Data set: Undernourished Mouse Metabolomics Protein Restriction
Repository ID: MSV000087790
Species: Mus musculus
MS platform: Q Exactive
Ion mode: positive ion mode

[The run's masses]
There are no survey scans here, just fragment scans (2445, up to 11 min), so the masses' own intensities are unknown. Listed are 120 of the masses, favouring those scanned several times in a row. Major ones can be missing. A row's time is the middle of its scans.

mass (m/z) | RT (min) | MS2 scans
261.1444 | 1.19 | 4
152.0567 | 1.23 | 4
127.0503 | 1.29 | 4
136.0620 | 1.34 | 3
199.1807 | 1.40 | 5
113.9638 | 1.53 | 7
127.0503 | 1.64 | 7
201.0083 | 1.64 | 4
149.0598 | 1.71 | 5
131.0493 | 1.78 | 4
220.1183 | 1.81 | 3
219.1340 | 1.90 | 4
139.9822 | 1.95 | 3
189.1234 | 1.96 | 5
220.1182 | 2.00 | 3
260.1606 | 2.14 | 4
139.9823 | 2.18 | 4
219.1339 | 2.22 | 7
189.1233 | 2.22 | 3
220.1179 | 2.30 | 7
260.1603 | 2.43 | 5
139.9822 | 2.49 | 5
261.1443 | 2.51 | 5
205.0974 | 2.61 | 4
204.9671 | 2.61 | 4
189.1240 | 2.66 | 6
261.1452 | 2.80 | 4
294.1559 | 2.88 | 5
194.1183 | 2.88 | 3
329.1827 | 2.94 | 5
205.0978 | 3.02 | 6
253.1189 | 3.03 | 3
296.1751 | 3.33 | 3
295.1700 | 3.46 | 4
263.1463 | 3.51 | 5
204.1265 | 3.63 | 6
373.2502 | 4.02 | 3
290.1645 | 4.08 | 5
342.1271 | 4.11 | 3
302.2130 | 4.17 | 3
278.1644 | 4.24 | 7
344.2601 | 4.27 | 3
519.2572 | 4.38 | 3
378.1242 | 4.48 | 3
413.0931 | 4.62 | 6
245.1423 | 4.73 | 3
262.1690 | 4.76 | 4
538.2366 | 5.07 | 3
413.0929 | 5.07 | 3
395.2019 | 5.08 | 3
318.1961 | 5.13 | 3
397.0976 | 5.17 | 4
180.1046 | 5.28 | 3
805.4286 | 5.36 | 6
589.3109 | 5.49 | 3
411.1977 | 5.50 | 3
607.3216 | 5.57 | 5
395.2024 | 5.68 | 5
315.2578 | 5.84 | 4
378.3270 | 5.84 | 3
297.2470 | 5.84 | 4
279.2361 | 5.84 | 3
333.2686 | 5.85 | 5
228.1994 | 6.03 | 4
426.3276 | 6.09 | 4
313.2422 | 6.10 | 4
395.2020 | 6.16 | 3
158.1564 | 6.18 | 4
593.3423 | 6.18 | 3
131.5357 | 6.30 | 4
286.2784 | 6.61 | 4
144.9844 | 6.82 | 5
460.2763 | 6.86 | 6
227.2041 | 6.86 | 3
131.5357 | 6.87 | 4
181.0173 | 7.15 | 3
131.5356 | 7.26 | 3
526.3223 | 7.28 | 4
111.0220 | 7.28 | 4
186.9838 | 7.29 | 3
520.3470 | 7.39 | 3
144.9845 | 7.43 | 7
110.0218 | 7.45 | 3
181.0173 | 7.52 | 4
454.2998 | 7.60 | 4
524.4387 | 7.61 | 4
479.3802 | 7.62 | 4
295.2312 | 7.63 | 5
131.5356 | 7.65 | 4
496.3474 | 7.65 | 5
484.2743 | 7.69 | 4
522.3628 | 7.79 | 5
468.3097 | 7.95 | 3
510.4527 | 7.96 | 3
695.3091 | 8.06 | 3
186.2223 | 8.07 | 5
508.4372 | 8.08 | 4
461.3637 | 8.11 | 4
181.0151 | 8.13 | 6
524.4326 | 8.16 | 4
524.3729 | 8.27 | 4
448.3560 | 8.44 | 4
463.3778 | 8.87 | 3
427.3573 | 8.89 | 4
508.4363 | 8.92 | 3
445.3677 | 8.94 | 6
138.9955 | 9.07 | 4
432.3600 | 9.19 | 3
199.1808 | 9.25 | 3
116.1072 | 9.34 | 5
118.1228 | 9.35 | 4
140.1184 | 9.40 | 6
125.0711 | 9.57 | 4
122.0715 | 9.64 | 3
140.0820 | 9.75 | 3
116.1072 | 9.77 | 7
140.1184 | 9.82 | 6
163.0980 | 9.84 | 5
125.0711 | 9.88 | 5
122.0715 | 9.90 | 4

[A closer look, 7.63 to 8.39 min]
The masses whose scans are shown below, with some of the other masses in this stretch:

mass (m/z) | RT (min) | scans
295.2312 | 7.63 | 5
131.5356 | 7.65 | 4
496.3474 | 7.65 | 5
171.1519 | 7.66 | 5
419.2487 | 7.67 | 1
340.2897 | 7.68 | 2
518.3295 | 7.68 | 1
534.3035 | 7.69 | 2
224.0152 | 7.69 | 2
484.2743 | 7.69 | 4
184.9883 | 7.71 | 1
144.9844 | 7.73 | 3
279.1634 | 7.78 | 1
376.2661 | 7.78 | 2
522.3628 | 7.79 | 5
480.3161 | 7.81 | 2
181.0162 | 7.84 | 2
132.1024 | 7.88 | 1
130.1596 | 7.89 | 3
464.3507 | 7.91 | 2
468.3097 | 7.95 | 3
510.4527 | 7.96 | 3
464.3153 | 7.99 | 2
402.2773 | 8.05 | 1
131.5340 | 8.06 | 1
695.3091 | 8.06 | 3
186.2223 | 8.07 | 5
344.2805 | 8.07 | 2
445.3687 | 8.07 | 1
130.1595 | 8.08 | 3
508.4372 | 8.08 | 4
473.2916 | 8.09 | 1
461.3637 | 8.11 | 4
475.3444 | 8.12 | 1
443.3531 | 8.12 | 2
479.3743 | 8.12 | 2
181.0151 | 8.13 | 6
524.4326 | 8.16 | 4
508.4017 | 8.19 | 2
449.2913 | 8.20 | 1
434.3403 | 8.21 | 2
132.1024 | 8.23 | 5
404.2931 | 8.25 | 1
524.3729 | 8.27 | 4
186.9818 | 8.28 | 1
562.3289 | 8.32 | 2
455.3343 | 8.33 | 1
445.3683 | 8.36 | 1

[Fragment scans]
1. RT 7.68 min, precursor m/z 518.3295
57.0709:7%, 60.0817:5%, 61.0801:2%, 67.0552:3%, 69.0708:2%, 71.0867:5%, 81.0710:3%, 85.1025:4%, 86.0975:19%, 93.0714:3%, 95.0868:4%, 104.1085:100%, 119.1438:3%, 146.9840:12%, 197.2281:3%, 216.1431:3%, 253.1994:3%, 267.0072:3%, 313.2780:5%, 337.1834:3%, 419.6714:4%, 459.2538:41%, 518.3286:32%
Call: Tentative composition C24H49NNaO9+. Another ion of the same compound would help confirm this. Some main peaks are unassigned, so the spectrum may be mixed.

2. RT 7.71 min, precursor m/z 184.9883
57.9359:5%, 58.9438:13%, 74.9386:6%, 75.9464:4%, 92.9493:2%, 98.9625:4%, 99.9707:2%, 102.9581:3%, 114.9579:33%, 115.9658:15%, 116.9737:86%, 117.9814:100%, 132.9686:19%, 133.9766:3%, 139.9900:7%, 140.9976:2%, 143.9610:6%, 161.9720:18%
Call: Reads as inorganic or metal-containing ion. Estimated probability 0.80.

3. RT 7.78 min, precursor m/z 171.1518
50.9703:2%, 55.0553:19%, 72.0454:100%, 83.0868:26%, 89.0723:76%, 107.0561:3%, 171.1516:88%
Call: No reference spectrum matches. Formula: undetermined. By mass alone: 89.0723 C3H9N2O+, 83.0868 C6H11+, 72.0454 C3H6NO+, 55.0553 C4H7+.

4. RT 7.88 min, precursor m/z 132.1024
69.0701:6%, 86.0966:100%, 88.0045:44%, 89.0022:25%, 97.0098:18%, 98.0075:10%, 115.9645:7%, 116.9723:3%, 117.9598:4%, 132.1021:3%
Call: Likely formula C6H13NO2 ([M+H]+, ion C6H14NO2+). Estimated probability 1.00.
Candidates for C6H13NO2 [M+H]+, with the chance of each:
- Leucine, CC(C)CC(N)C(=O)O (13%)
- Isoleucine, CCC(C)C(N)C(=O)O (6%)
- Norleucine, CCCCC(N)C(=O)O (4%)
- something else (77%)
Peak assignments:
- 69.0701 = C5H9+
- 86.0966 = C5H12N+
- 132.1021 = C6H14NO2+ (precursor)

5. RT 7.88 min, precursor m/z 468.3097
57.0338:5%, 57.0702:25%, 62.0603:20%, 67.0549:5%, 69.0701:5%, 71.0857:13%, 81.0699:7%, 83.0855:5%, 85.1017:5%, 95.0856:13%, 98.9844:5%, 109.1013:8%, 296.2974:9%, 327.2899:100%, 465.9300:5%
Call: lysophosphatidylethanolamine; LPE 17:0; C22H46NO7P; [M+H]+.
Peak assignments:
- 57.0338 = C3H5O+
- 57.0702 = C4H9+
- 62.0603 = C2H8NO+
- 67.0549 = C5H7+
- 69.0701 = C5H9+
- 71.0857 = C5H11+
- 81.0699 = C6H9+
- 83.0855 = C6H11+
- 85.1017 = C6H13+
- 95.0856 = C7H11+
- 98.9844 = H4O4P+
- 109.1013 = C8H13+
- 327.2899 = C20H39O3+

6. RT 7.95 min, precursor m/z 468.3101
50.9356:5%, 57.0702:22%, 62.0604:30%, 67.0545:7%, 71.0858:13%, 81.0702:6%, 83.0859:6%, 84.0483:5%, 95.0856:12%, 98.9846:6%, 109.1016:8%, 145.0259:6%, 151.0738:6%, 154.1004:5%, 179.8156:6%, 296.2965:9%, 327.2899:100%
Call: Lipid: LPE 17:0 (C22H46NO7P, [M+H]+).
Peak assignments:
- 57.0702 = C4H9+
- 62.0604 = C2H8NO+
- 67.0545 = C5H7+
- 71.0858 = C5H11+
- 81.0702 = C6H9+
- 83.0859 = C6H11+
- 95.0856 = C7H11+
- 98.9846 = H4O4P+
- 109.1016 = C8H13+
- 145.0259 = C2H10O5P+
- 296.2965 = C19H38NO+
- 327.2899 = C20H39O3+

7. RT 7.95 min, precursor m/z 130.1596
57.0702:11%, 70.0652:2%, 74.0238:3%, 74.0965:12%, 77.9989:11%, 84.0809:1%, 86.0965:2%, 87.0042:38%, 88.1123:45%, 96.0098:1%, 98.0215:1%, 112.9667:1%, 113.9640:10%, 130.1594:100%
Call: The ion is C8H20N+. Possibly formed in the source. Estimated probability 1.00.
Peak assignments:
- 57.0702 = C4H9+
- 74.0965 = C4H12N+
- 86.0965 = C5H12N+
- 88.1123 = C5H14N+
- 130.1594 = C8H20N+ (precursor)

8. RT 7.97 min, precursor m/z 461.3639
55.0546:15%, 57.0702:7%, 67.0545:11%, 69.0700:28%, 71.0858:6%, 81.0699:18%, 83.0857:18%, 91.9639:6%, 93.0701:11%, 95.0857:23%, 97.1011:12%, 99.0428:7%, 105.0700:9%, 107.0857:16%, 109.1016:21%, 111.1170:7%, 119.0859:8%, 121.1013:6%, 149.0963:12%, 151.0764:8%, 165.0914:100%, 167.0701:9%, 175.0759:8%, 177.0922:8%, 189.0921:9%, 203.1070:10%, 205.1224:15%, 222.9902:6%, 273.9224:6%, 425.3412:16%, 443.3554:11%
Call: The ion is C29H49O4+. Estimated probability 0.99.
Peak assignments:
- 55.0546 = C4H7+
- 57.0702 = C4H9+
- 67.0545 = C5H7+
- 69.0700 = C5H9+
- 71.0858 = C5H11+
- 81.0699 = C6H9+
- 83.0857 = C6H11+
- 93.0701 = C7H9+
- 95.0857 = C7H11+
- 97.1011 = C7H13+
- 99.0428 = C5H7O2+
- 105.0700 = C8H9+
- 107.0857 = C8H11+
- 109.1016 = C8H13+
- 111.1170 = C8H15+
- 119.0859 = C9H11+
- 121.1013 = C9H13+
- 149.0963 = C10H13O+
- 151.0764 = C9H11O2+
- 165.0914 = C10H13O2+
- 167.0701 = C9H11O3+
- 175.0759 = C11H11O2+
- 177.0922 = C11H13O2+
- 189.0921 = C12H13O2+
- 203.1070 = C13H15O2+
- 205.1224 = C13H17O2+
- 425.3412 = C29H45O2+
- 443.3554 = C29H47O3+

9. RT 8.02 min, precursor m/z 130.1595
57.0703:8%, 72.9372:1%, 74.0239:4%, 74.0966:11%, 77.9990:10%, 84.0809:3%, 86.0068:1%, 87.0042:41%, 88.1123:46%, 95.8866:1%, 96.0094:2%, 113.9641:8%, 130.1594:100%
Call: The ion is C8H20N+. Estimated probability 1.00. Class: Organonitrogen compounds. Possibly formed in the source.
Peak assignments:
- 57.0703 = C4H9+
- 74.0966 = C4H12N+
- 88.1123 = C5H14N+
- 130.1594 = C8H20N+ (precursor)

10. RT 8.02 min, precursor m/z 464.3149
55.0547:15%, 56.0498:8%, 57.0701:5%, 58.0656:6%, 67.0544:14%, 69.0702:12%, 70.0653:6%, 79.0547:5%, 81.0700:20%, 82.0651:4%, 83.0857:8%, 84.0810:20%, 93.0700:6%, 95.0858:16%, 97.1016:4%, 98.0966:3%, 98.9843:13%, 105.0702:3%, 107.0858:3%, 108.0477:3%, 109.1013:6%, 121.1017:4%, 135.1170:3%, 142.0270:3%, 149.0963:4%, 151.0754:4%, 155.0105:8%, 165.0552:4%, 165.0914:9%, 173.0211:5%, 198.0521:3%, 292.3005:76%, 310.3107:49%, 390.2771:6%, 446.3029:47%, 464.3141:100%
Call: Likely formula C23H46NO6P ([M+H]+, ion C23H47NO6P+). Estimated probability 0.96. Class: Glycerophospholipids.
Candidates for C23H46NO6P [M+H]+, with the chance of each:
- CCCCCC=CCC=CCCCCCCCCNCCOP(=O)(O)OCC(O)CO (in silico) (13%)
- something else (87%)
Peak assignments:
- 55.0547 = C4H7+
- 56.0498 = C3H6N+
- 57.0701 = C4H9+
- 58.0656 = C3H8N+
- 67.0544 = C5H7+
- 69.0702 = C5H9+
- 70.0653 = C4H8N+
- 79.0547 = C6H7+
- 81.0700 = C6H9+
- 82.0651 = C5H8N+
- 83.0857 = C6H11+
- 84.0810 = C5H10N+
- 93.0700 = C7H9+
- 95.0858 = C7H11+
- 97.1016 = C7H13+
- 98.9843 = H4O4P+
- 109.1013 = C8H13+
- 121.1017 = C9H13+
- 149.0963 = C10H13O+
- 151.0754 = C9H11O2+
- 155.0105 = C3H8O5P+
- 165.0552 = C9H9O3+
- 165.0914 = C10H13O2+
- 173.0211 = C3H10O6P+
- 292.3005 = C20H38N+
- 310.3107 = C20H40NO+
- 390.2771 = C20H41NO4P+
- 446.3029 = C23H45NO5P+
- 464.3141 = C23H47NO6P+ (precursor)

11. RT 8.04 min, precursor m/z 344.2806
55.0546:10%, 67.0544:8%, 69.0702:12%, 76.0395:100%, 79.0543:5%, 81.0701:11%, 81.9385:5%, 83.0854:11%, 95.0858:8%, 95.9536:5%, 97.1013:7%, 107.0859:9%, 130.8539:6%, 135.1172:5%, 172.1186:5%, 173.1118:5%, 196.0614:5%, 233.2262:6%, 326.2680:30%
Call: The ion is C19H38NO4+. Estimated probability 1.00.
Peak assignments:
- 55.0546 = C4H7+
- 67.0544 = C5H7+
- 69.0702 = C5H9+
- 76.0395 = C2H6NO2+
- 79.0543 = C6H7+
- 81.0701 = C6H9+
- 83.0854 = C6H11+
- 95.0858 = C7H11+
- 97.1013 = C7H13+
- 107.0859 = C8H11+
- 135.1172 = C10H15+
- 233.2262 = C17H29+
- 326.2680 = C19H36NO3+

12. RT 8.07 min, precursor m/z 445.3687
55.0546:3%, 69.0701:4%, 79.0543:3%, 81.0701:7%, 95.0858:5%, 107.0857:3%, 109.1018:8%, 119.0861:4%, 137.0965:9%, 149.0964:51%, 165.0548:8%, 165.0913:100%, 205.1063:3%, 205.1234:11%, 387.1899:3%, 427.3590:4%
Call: The ion is C29H49O3+. Estimated probability 1.00. Class: Prenol lipids.
Peak assignments:
- 69.0701 = C5H9+
- 81.0701 = C6H9+
- 95.0858 = C7H11+
- 109.1018 = C8H13+
- 119.0861 = C9H11+
- 137.0965 = C9H13O+
- 149.0964 = C10H13O+
- 165.0548 = C9H9O3+
- 165.0913 = C10H13O2+
- 205.1234 = C13H17O2+
- 427.3590 = C29H47O2+

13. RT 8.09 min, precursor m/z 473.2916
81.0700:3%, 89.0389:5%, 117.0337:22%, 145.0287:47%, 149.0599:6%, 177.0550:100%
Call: The ion is C28H41O6+. Estimated probability 0.99.
Peak assignments:
- 89.0389 = C7H5+
- 117.0337 = C8H5O+
- 145.0287 = C9H5O2+
- 149.0599 = C9H9O2+
- 177.0550 = C10H9O3+

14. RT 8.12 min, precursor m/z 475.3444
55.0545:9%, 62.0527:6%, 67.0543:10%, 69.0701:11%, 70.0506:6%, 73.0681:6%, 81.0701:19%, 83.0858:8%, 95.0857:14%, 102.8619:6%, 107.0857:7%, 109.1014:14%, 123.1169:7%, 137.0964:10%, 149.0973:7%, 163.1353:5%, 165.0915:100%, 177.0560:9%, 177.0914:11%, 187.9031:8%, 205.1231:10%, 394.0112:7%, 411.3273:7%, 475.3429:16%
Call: The ion is C29H47O5+. Estimated probability 0.99. Class: Prenol lipids.
Peak assignments:
- 55.0545 = C4H7+
- 67.0543 = C5H7+
- 69.0701 = C5H9+
- 81.0701 = C6H9+
- 83.0858 = C6H11+
- 95.0857 = C7H11+
- 107.0857 = C8H11+
- 109.1014 = C8H13+
- 123.1169 = C9H15+
- 137.0964 = C9H13O+
- 149.0973 = C10H13O+
- 165.0915 = C10H13O2+
- 177.0560 = C10H9O3+
- 177.0914 = C11H13O2+
- 205.1231 = C13H17O2+
- 411.3273 = C28H43O2+
- 475.3429 = C29H47O5+ (precursor)

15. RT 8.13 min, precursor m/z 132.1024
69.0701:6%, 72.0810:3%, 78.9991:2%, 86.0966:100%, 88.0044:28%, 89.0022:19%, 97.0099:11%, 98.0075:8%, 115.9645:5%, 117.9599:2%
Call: Likely formula C6H13NO2 ([M+H]+, ion C6H14NO2+). Estimated probability 1.00.
Candidates for C6H13NO2 [M+H]+, with the chance of each:
- Leucine, CC(C)CC(N)C(=O)O (13%)
- Isoleucine, CCC(C)C(N)C(=O)O (6%)
- Norleucine, CCCCC(N)C(=O)O (4%)
- something else (77%)
Peak assignments:
- 69.0701 = C5H9+
- 86.0966 = C5H12N+

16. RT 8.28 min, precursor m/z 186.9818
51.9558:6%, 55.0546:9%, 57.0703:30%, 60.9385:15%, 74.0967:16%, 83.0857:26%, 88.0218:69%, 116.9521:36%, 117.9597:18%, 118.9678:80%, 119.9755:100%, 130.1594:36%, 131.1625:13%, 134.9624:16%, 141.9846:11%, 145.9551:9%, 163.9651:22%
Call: Reads as inorganic or metal-containing ion. Estimated probability 0.80.

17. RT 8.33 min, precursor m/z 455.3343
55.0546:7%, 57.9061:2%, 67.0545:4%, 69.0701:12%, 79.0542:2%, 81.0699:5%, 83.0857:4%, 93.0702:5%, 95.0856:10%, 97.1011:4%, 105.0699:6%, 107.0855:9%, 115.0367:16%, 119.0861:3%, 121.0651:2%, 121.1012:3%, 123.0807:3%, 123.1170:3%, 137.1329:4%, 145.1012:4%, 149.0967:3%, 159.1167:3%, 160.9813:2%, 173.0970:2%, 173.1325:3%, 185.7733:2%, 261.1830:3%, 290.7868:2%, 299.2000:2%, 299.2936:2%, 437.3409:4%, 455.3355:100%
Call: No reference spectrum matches. Candidate ion formulas, none certain: C24H48NaO6+ 0.09. By mass alone: 173.1325 C13H17+, 159.1167 C12H15+, 145.1012 C11H13+, 137.1329 C10H17+, 123.1170 C9H15+, 121.1012 C9H13+, 119.0861 C9H11+, 107.0855 C8H11+, 105.0699 C8H9+, 97.1011 C7H13+, 95.0856 C7H11+, 93.0702 C7H9+, 83.0857 C6H11+, 81.0699 C6H9+, 79.0542 C6H7+, 69.0701 C5H9+, 67.0545 C5H7+, 55.0546 C4H7+.

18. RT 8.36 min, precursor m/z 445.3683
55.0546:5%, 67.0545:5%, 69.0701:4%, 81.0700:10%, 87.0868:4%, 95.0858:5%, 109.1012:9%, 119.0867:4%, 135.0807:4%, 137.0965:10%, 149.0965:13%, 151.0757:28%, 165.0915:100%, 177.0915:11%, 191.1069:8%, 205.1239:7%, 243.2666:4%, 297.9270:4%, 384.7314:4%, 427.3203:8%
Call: Likely formula C29H48O3 ([M+H]+, ion C29H49O3+). This scan alone may not settle the call. Estimated probability 0.81.
Candidates for C29H48O3 [M+H]+, with the chance of each:
- Cc1c(C)c2c(c(C)c1O)CCC(C)(CCCC(C)CCCC(C)CCCC(C)C=O)O2 (in silico) (7%)
- Cc1c(C)c2c(c(C)c1O)CCC(C)(CCCC(C)CCCC(C)CCCC1(C)CO1)O2 (in silico) (3%)
- Cc1c(C)c2c(c(C)c1O)CC(=O)C(C)(CCCC(C)CCCC(C)CCCC(C)C)O2 (3%)
- something else (87%)
Peak assignments:
- 55.0546 = C4H7+
- 67.0545 = C5H7+
- 69.0701 = C5H9+
- 81.0700 = C6H9+
- 95.0858 = C7H11+
- 109.1012 = C8H13+
- 135.0807 = C9H11O+
- 137.0965 = C9H13O+
- 149.0965 = C10H13O+
- 151.0757 = C9H11O2+
- 165.0915 = C10H13O2+
- 177.0915 = C11H13O2+
- 191.1069 = C12H15O2+
- 205.1239 = C13H17O2+
- 243.2666 = C16H35O+

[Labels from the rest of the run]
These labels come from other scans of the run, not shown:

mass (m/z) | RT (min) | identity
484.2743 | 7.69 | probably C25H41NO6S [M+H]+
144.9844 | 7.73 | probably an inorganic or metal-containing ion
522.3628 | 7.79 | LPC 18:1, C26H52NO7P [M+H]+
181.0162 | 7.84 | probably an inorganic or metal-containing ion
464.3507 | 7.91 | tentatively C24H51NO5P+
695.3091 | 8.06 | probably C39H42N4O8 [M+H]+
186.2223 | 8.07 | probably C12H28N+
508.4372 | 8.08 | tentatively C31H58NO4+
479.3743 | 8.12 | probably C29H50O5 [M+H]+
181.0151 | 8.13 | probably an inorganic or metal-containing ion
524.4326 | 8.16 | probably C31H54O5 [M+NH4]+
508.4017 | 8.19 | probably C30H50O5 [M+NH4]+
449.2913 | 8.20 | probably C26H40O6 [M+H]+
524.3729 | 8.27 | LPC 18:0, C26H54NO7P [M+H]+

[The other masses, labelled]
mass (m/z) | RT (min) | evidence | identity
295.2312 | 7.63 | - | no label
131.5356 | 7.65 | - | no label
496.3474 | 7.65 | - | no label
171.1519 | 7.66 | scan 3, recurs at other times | no label (perhaps background, or a peak's tail)
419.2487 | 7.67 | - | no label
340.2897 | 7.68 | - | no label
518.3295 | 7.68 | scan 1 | tentatively C24H49NNaO9+ (the spectrum may be mixed)
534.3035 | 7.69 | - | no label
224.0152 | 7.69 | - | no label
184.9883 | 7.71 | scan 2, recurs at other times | probably an inorganic or metal-containing ion (perhaps background, or a peak's tail)
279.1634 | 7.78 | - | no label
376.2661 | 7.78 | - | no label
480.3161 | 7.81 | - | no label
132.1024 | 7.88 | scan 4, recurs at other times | probably C6H13NO2 [M+H]+ (perhaps background, or a peak's tail)
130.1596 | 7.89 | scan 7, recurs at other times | C8H20N+ (perhaps background, or a peak's tail)
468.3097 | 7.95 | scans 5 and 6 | LPE 17:0, C22H46NO7P [M+H]+
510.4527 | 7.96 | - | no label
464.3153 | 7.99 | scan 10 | probably C23H46NO6P [M+H]+
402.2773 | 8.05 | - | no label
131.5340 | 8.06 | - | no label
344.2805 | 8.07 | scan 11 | C19H38NO4+
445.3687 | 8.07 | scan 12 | C29H49O3+
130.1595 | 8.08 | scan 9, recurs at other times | C8H20N+ (perhaps background, or a peak's tail)
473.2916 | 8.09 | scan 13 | C28H41O6+
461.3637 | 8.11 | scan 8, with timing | probably [M+H-H2O]+ of the molecule that gives 479.3743 (C29H50O5)
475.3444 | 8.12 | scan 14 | C29H47O5+
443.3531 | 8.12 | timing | probably [M+H-2H2O]+ of the molecule that gives 479.3743 (C29H50O5)
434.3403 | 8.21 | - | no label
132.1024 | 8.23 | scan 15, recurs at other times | probably C6H13NO2 [M+H]+ (perhaps background, or a peak's tail)
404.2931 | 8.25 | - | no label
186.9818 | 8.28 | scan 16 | probably an inorganic or metal-containing ion
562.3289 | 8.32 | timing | probably [M+K]+ of the molecule that gives 524.3729 (LPC 18:0)
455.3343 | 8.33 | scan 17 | no label
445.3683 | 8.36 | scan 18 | probably C29H48O3 [M+H]+

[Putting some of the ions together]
- At 8.12 min, 3 masses probably come from one molecule, C29H50O5: 479.3743 [M+H]+, 461.3637 [M+H-H2O]+ and 443.3531 [M+H-2H2O]+.
- At 8.27 min, 2 masses probably come from one molecule, LPC 18:0 (C26H54NO7P): 524.3729 [M+H]+ and 562.3289 [M+K]+.